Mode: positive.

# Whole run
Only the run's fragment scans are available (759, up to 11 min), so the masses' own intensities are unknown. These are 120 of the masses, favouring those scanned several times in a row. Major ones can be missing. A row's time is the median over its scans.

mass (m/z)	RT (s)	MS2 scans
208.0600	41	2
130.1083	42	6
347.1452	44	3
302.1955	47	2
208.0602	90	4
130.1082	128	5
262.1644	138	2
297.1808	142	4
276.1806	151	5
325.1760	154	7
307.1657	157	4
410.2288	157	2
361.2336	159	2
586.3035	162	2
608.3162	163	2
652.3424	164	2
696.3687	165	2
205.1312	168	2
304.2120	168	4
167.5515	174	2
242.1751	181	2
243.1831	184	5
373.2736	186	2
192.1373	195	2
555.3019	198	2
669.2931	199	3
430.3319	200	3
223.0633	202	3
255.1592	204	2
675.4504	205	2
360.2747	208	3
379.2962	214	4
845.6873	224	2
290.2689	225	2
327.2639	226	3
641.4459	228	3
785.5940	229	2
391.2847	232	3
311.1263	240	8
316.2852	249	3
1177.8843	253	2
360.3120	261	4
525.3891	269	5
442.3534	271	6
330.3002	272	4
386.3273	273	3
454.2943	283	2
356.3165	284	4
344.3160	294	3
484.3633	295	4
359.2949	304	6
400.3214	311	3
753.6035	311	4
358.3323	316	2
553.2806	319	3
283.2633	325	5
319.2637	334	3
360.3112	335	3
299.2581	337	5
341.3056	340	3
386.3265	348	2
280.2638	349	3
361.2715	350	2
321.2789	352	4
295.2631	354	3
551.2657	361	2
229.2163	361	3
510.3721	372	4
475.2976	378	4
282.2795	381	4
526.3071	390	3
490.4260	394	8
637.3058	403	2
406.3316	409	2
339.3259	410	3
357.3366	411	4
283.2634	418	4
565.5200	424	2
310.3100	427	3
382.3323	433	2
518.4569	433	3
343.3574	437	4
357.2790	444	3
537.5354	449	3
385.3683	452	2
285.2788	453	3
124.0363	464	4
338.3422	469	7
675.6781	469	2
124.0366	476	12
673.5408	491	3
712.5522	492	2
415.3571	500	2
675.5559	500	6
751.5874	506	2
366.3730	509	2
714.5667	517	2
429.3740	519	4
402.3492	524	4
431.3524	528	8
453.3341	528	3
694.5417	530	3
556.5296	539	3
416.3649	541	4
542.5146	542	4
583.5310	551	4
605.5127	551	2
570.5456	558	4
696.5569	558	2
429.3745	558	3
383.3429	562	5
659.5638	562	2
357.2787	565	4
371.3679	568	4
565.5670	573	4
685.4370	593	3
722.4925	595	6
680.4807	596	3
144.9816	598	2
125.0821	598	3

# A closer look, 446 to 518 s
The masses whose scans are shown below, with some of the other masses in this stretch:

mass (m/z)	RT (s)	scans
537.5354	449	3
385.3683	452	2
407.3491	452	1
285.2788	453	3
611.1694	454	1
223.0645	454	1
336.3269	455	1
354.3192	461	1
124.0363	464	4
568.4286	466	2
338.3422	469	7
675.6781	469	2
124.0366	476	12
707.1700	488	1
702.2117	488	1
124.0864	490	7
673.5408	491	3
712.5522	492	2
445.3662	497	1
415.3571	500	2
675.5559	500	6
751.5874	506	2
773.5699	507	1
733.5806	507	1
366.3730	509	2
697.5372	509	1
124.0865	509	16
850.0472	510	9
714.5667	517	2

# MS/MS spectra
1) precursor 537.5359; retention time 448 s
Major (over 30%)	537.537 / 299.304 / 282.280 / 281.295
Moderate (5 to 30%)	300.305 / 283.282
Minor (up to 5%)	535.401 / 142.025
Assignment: Tentative composition C34H69N2O2+. This spectrum alone may not be enough to confirm it. (p = 0.77).
Candidates for C34H68N2O2 [M+H]+, with the chance of each:
  N-[2-(hexadecanoylamino)ethyl]hexadecanamide, CCCCCCCCCCCCCCCC(=O)NCCNC(=O)CCCCCCCCCCCCCCC: 48%
  none of these: 52%
Assigned peaks:
  281.295 C18H37N2+
  282.280 C18H36NO+
  299.304 C18H39N2O+
  537.537 precursor

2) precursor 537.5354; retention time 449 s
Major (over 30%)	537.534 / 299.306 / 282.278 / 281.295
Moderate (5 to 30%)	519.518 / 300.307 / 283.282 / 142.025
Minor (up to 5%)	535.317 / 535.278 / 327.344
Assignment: Tentative composition C34H69N2O2+. This spectrum alone may not be enough to confirm it. (p = 0.79).
Candidates for C34H68N2O2 [M+H]+, with the chance of each:
  N-[2-(hexadecanoylamino)ethyl]hexadecanamide, CCCCCCCCCCCCCCCC(=O)NCCNC(=O)CCCCCCCCCCCCCCC: 48%
  none of these: 52%
Assigned peaks:
  281.295 C18H37N2+
  282.278 C18H36NO+
  299.306 C18H39N2O+
  537.534 precursor

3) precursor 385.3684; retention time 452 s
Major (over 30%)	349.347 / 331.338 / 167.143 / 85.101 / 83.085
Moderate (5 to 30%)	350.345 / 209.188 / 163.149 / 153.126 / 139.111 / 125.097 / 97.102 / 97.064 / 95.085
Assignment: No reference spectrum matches. No confident formula. Losses from the precursor: 2 H2O to 349.347. Low-mass fragments fit 95.085 C7H11+, 85.101 C6H13+, 83.085 C6H11+.

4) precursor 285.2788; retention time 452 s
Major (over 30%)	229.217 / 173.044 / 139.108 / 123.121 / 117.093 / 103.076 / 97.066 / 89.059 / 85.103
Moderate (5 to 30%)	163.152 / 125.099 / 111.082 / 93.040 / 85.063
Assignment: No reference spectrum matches. No confident formula. Losses from the precursor: C4H8 to 229.217. Low-mass fragments fit 89.059 C4H9O2+. Often a marker: 89.059 (polyethylene glycol unit); isomers are possible.

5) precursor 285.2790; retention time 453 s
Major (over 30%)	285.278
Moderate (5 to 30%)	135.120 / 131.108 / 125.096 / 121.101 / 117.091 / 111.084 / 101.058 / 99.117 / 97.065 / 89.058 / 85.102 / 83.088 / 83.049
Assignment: Ion formula C18H37O2+; adduct and structure open.

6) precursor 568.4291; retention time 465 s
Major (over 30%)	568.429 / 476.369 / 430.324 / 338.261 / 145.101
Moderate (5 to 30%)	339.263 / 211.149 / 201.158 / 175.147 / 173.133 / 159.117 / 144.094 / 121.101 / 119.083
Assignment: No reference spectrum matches. No confident formula. Low-mass fragments fit 173.133 C13H17+, 159.117 C12H15+, 145.101 C11H13+, 121.101 C9H13+.

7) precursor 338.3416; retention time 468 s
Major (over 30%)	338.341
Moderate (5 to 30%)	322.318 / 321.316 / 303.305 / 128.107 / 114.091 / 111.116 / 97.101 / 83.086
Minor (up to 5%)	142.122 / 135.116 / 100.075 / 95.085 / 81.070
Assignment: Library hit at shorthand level: FA 22:1 amide | C22H43NO | [M+H]+. Double-bond position and branching are not determined. Belongs to fatty acid amide.
Assigned peaks:
  81.070 C6H9+
  83.086 C6H11+
  95.085 C7H11+
  97.101 C7H13+
  100.075 C5H10NO+
  111.116 C8H15+
  114.091 C6H12NO+
  128.107 C7H14NO+
  135.116 C10H15+
  142.122 C8H16NO+
  303.305 C22H39+ (H2O + NH3 lost)
  321.316 C22H41O+ (NH3 lost)
  338.341 precursor

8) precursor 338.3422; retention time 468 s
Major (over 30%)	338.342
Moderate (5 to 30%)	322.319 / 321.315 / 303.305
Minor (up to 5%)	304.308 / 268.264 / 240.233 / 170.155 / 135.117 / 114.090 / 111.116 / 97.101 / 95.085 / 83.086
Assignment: Tentatively the lipid FA 22:1 amide (C22H43NO, [M+H]+). (p = 0.51).
Assigned peaks:
  83.086 C6H11+
  95.085 C7H11+
  97.101 C7H13+
  111.116 C8H15+
  135.117 C10H15+
  170.155 C10H20NO+
  240.233 C15H30NO+ (C7H14 lost)
  268.264 C17H34NO+ (C5H10 lost)
  303.305 C22H39+ (H2O + NH3 lost)
  321.315 C22H41O+ (NH3 lost)
  338.342 precursor

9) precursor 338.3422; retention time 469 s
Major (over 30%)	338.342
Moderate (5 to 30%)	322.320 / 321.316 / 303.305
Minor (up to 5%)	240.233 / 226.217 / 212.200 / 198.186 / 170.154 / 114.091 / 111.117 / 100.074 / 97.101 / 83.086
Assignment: [M+H]+ of FA 22:1 amide, C22H43NO; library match, given at the level the spectrum supports. Class: fatty acid amide.
Assigned peaks:
  83.086 C6H11+
  97.101 C7H13+
  111.117 C8H15+
  114.091 C6H12NO+
  170.154 C10H20NO+
  198.186 C12H24NO+
  212.200 C13H26NO+
  226.217 C14H28NO+
  240.233 C15H30NO+ (C7H14 lost)
  303.305 C22H39+ (H2O + NH3 lost)
  321.316 C22H41O+ (NH3 lost)
  338.342 precursor

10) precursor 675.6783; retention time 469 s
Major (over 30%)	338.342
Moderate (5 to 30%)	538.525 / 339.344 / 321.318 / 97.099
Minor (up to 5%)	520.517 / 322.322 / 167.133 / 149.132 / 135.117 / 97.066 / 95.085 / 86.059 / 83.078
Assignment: Elutes with scan 7, and together they fit one molecule, C22H43NO, as [M+H]+ there and [2M+H]+ here. From this scan alone: Possibly a dimer of the ion at 338.342. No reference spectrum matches. Candidate ion formulas, none certain: C44H87N2O2+, score 0.28.

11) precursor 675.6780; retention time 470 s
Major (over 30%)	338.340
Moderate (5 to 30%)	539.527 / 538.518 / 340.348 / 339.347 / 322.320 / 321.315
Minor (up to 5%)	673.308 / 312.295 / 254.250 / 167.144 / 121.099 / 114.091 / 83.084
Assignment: Appears at about the same time as scan 7, and together they fit one molecule, C22H43NO, as [M+H]+ there and [2M+H]+ here. That would make the ion C44H87N2O2+.
Assigned peaks:
  321.315 C22H41O+
  338.340 C22H44NO+

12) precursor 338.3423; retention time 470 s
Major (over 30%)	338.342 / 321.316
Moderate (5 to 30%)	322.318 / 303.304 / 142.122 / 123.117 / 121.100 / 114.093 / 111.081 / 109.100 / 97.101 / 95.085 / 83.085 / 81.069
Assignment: C22H44NO+; most likely C22H43NO as [M+H]+. No structure assigned. (p = 0.96). Likely class: Fatty Acyls.
Assigned peaks:
  81.069 C6H9+
  83.085 C6H11+
  95.085 C7H11+
  97.101 C7H13+
  111.081 C7H11O+
  123.117 C9H15+
  142.122 C8H16NO+
  303.304 C22H39+ (H2O + NH3 lost)
  321.316 C22H41O+ (NH3 lost)
  338.342 precursor

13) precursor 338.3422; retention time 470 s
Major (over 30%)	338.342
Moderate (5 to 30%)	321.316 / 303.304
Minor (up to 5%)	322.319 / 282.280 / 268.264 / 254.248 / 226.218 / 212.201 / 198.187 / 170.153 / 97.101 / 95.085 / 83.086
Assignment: C22H44NO+; most likely C22H43NO as [M+H]+. No structure assigned. (p = 0.99).
Assigned peaks:
  83.086 C6H11+
  95.085 C7H11+
  97.101 C7H13+
  170.153 C10H20NO+
  212.201 C13H26NO+
  254.248 C16H32NO+ (C6H12 lost)
  268.264 C17H34NO+ (C5H10 lost)
  282.280 C18H36NO+ (C4H8 lost)
  303.304 C22H39+ (H2O + NH3 lost)
  321.316 C22H41O+ (NH3 lost)
  338.342 precursor

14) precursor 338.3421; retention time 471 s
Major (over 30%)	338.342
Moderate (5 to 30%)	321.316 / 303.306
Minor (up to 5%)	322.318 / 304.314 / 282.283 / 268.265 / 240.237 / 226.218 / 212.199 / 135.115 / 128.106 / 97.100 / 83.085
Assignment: Ion formula C22H44NO+; adduct and structure open. This scan alone may not settle the call. (p = 0.98).
Assigned peaks:
  83.085 C6H11+
  97.100 C7H13+
  128.106 C7H14NO+
  321.316 C22H41O+ (NH3 lost)
  338.342 precursor

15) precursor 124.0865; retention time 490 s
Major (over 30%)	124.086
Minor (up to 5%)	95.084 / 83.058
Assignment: Tentative composition C6H10N3+. This scan alone may not settle the call.

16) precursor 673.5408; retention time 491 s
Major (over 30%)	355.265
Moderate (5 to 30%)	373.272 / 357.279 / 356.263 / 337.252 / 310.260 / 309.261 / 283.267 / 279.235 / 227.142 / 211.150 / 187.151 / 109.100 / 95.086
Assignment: Ion formula C42H73O6+; adduct and structure open. This scan alone may not settle the call.

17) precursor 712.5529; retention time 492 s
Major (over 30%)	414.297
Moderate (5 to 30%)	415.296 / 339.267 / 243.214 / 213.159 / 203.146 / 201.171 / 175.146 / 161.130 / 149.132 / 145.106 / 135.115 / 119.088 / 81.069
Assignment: Tentative composition C44H74NO6+. (p = 0.60).
Assigned peaks:
  149.132 C11H17+
  339.267 C24H35O+

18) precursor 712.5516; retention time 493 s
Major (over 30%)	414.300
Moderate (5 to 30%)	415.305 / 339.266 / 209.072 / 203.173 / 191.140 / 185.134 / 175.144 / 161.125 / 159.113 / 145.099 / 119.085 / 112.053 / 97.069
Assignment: C44H74NO6+; most likely C44H73NO6 as [M+H]+. No structure assigned. (p = 0.81). Likely class: Steroids and steroid derivatives.
Candidates for C44H73NO6 [M+H]+, with the chance of each:
  CCCCCC=CCC=CCCCCCCCC(=O)OC1CCC2(C)C(CCC3C2CC(O)C2(C)C(C(C)CCC(=O)NCC(=O)O)CCC32)C1: 38%
  none of these: 62%
Assigned peaks:
  119.085 C9H11+
  339.266 C24H35O+
  414.300 C26H40NO3+

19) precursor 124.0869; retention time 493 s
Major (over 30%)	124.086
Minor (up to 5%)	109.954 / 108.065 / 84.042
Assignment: C6H10N3+; most likely C6H9N3 as [M+H]+. No structure assigned.

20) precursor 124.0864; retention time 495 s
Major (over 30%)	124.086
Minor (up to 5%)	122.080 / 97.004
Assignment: Ion formula C6H10N3+; adduct and structure open. This scan alone may not settle the call.

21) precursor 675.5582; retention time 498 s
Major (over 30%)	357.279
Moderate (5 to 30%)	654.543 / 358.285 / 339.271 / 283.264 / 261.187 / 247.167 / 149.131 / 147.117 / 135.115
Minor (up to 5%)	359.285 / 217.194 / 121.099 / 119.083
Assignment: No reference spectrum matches. No confident formula. Low-mass fragments fit 149.131 C11H17+, 147.117 C11H15+.

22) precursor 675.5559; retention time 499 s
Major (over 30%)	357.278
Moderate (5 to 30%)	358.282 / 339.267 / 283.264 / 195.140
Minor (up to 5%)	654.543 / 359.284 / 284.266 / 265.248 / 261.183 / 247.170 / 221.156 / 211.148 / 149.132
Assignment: C42H75O6+; most likely C42H74O6 as [M+H]+. No structure assigned. (p = 0.87). Likely class: Steroids and steroid derivatives.
Candidates for C42H74O6 [M+H]+, with the chance of each:
  CCCCCCC(O)CCCCCCCCCCC(=O)OC1CCC2(C)C(CCC3C2CC(O)C2(C)C(C(C)CCC(=O)O)CCC32)C1 (in silico): 8%
  CCCCCCC(O)CCCCCCCCCCC(=O)OC1CCC2(C)C(C1)CC(O)C1C2CCC2(C)C(C(C)CCC(=O)O)CCC12 (in silico): 6%
  none of these: 86%
Assigned peaks:
  149.132 C11H17+
  211.148 C16H19+
  283.264 C18H35O2+
  339.267 C24H35O+
  357.278 C24H37O2+

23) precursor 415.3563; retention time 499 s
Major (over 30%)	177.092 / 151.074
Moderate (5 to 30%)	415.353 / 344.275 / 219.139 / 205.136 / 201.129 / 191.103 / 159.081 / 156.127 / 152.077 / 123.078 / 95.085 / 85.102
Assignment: Tentative composition C28H47O2+.

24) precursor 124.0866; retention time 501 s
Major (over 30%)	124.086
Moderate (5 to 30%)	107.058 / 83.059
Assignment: Ion formula C6H10N3+; adduct and structure open. This scan alone may not settle the call.

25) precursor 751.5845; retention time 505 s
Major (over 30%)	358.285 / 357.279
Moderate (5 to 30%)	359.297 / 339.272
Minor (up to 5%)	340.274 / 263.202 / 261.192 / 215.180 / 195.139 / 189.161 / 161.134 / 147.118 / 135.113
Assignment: Tentative composition C48H79O6+. This scan alone may not settle the call. (p = 0.77).
Assigned peaks:
  357.279 C24H37O2+

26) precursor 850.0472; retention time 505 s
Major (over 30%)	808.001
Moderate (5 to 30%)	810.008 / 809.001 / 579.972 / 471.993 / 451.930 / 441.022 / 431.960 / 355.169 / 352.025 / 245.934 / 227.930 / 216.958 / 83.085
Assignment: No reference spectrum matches. No confident formula. Losses from the precursor: C3H6 to 808.001. Low-mass fragments fit 83.085 C6H11+.

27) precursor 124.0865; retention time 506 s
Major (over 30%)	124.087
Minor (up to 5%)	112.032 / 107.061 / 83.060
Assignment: Ion formula C6H10N3+; adduct and structure open. (p = 0.92).
Assigned peaks:
  83.060 C4H7N2+ (C2H3N lost)
  107.061 C6H7N2+ (NH3 lost)
  124.087 precursor

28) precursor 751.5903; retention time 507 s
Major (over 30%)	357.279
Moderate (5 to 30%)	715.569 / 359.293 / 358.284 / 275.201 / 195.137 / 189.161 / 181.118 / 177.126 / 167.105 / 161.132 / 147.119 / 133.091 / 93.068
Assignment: C48H79O6+; most likely C48H78O6 as [M+H]+. No structure assigned. (p = 0.77). Likely class: Steroids and steroid derivatives.
Candidates for C48H78O6 [M+H]+, with the chance of each:
  CC(CCC(=O)O)C1CCC2C3CCC4CC(OC(=O)CCC(C)C5CCC6C7C(O)CC8CC(O)CCC8(C)C7CCC56C)CCC4(C)C3CCC12C: 21%
  CC(CCC(=O)O)C1CCC2C3CCC4CC(OC(=O)CCC(C)C5CCC6C7CC(O)C8CC(O)CCC8(C)C7CCC56C)CCC4(C)C3CCC12C: 4%
  none of these: 75%
Assigned peaks:
  161.132 C12H17+
  195.137 C12H19O2+
  275.201 C18H27O2+
  357.279 C24H37O2+
  359.293 C24H39O2+
  715.569 C48H75O4+ (2 H2O lost)

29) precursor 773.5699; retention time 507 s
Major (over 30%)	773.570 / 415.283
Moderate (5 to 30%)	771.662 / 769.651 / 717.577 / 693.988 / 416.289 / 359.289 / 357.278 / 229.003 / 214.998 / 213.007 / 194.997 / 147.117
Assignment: Appears at about the same time as scan 28, and the two masses fit one molecule, C48H78O6, as [M+H]+ there and [M+Na]+ here. So this ion is probably C48H78NaO6+.

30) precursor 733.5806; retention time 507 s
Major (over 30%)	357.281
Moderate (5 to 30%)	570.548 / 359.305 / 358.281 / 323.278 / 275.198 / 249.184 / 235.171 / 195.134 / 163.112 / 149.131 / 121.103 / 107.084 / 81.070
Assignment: Tentative composition C48H77O5+. Another ion of the same compound would help confirm this.

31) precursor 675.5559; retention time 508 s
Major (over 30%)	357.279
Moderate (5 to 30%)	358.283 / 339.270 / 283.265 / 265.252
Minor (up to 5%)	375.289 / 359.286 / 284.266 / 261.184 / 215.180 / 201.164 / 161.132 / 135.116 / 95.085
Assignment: C42H75O6+; most likely C42H74O6 as [M+H]+. No structure assigned. (p = 0.89). Likely class: Steroids and steroid derivatives.
Candidates for C42H74O6 [M+H]+, with the chance of each:
  CCCCCCC(O)CCCCCCCCCCC(=O)OC1CCC2(C)C(CCC3C2CC(O)C2(C)C(C(C)CCC(=O)O)CCC32)C1 (in silico): 8%
  CCCCCCC(O)CCCCCCCCCCC(=O)OC1CCC2(C)C(C1)CC(O)C1C2CCC2(C)C(C(C)CCC(=O)O)CCC12 (in silico): 6%
  none of these: 86%
Assigned peaks:
  161.132 C12H17+
  215.180 C16H23+
  265.252 C18H33O+
  357.279 C24H37O2+
  375.289 C24H39O3+

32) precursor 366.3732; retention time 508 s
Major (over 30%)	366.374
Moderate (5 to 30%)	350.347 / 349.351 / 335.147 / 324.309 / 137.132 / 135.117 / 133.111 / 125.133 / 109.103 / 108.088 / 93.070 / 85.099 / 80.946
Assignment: Tentative composition C24H48NO+.

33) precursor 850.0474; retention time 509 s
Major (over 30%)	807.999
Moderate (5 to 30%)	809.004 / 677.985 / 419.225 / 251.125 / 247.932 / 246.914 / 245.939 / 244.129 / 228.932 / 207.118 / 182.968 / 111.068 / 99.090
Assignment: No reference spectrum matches. No confident formula. Losses from the precursor: C3H6 to 807.999.

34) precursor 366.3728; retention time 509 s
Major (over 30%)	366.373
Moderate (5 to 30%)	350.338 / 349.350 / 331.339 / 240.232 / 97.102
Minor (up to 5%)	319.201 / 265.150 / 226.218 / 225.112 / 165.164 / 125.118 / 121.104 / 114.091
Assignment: Tentative composition C24H48NO+. This scan alone may not settle the call.

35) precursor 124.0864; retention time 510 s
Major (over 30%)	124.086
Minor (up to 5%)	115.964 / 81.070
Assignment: Tentative composition C6H10N3+. This scan alone may not settle the call.

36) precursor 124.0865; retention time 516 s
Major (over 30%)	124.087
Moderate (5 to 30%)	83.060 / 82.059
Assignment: Ion formula C6H10N3+; adduct and structure open. This scan alone may not settle the call. (p = 0.90).
Assigned peaks:
  83.060 C4H7N2+ (C2H3N lost)
  124.087 precursor

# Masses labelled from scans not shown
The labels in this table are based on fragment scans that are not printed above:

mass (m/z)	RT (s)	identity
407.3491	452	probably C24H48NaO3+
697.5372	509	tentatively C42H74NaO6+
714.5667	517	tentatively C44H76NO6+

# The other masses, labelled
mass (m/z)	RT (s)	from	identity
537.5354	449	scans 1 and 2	tentatively C34H69N2O2+
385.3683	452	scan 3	unassigned
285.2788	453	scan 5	probably C18H37O2+
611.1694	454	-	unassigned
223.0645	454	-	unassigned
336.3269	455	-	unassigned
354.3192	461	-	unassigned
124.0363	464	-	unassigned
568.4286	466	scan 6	unassigned
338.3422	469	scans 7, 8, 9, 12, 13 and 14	putatively FA 22:1 amide, C22H43NO [M+H]+, usually a lab contaminant
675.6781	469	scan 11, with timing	probably [2M+H]+ of the molecule that gives 338.3422 (putatively FA 22:1 amide), usually a lab contaminant
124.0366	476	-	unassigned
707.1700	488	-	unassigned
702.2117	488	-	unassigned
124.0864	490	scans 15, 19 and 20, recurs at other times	probably C6H9N3 [M+H]+ (perhaps background, or a peak's tail)
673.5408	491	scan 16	probably C42H73O6+
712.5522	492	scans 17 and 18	probably C44H73NO6 [M+H]+
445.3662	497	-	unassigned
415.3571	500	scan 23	tentatively C28H47O2+
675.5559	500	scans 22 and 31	probably C42H74O6 [M+H]+
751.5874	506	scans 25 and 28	probably C48H78O6 [M+H]+
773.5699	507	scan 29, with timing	probably [M+Na]+ of the molecule that gives 751.5874 (C48H78O6)
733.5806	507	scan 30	tentatively C48H77O5+
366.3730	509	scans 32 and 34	tentatively C24H48NO+
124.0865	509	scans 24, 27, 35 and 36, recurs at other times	probably C6H10N3+ (perhaps background, or a peak's tail)
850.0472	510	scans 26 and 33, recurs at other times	unassigned (perhaps background, or a peak's tail)

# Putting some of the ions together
- At 469 s, 2 masses probably come from one molecule, putatively FA 22:1 amide (C22H43NO), usually a lab contaminant: 338.3422 [M+H]+ and 675.6781 [2M+H]+.
- At 506 s, 2 masses probably come from one molecule, C48H78O6: 751.5874 [M+H]+ and 773.5699 [M+Na]+.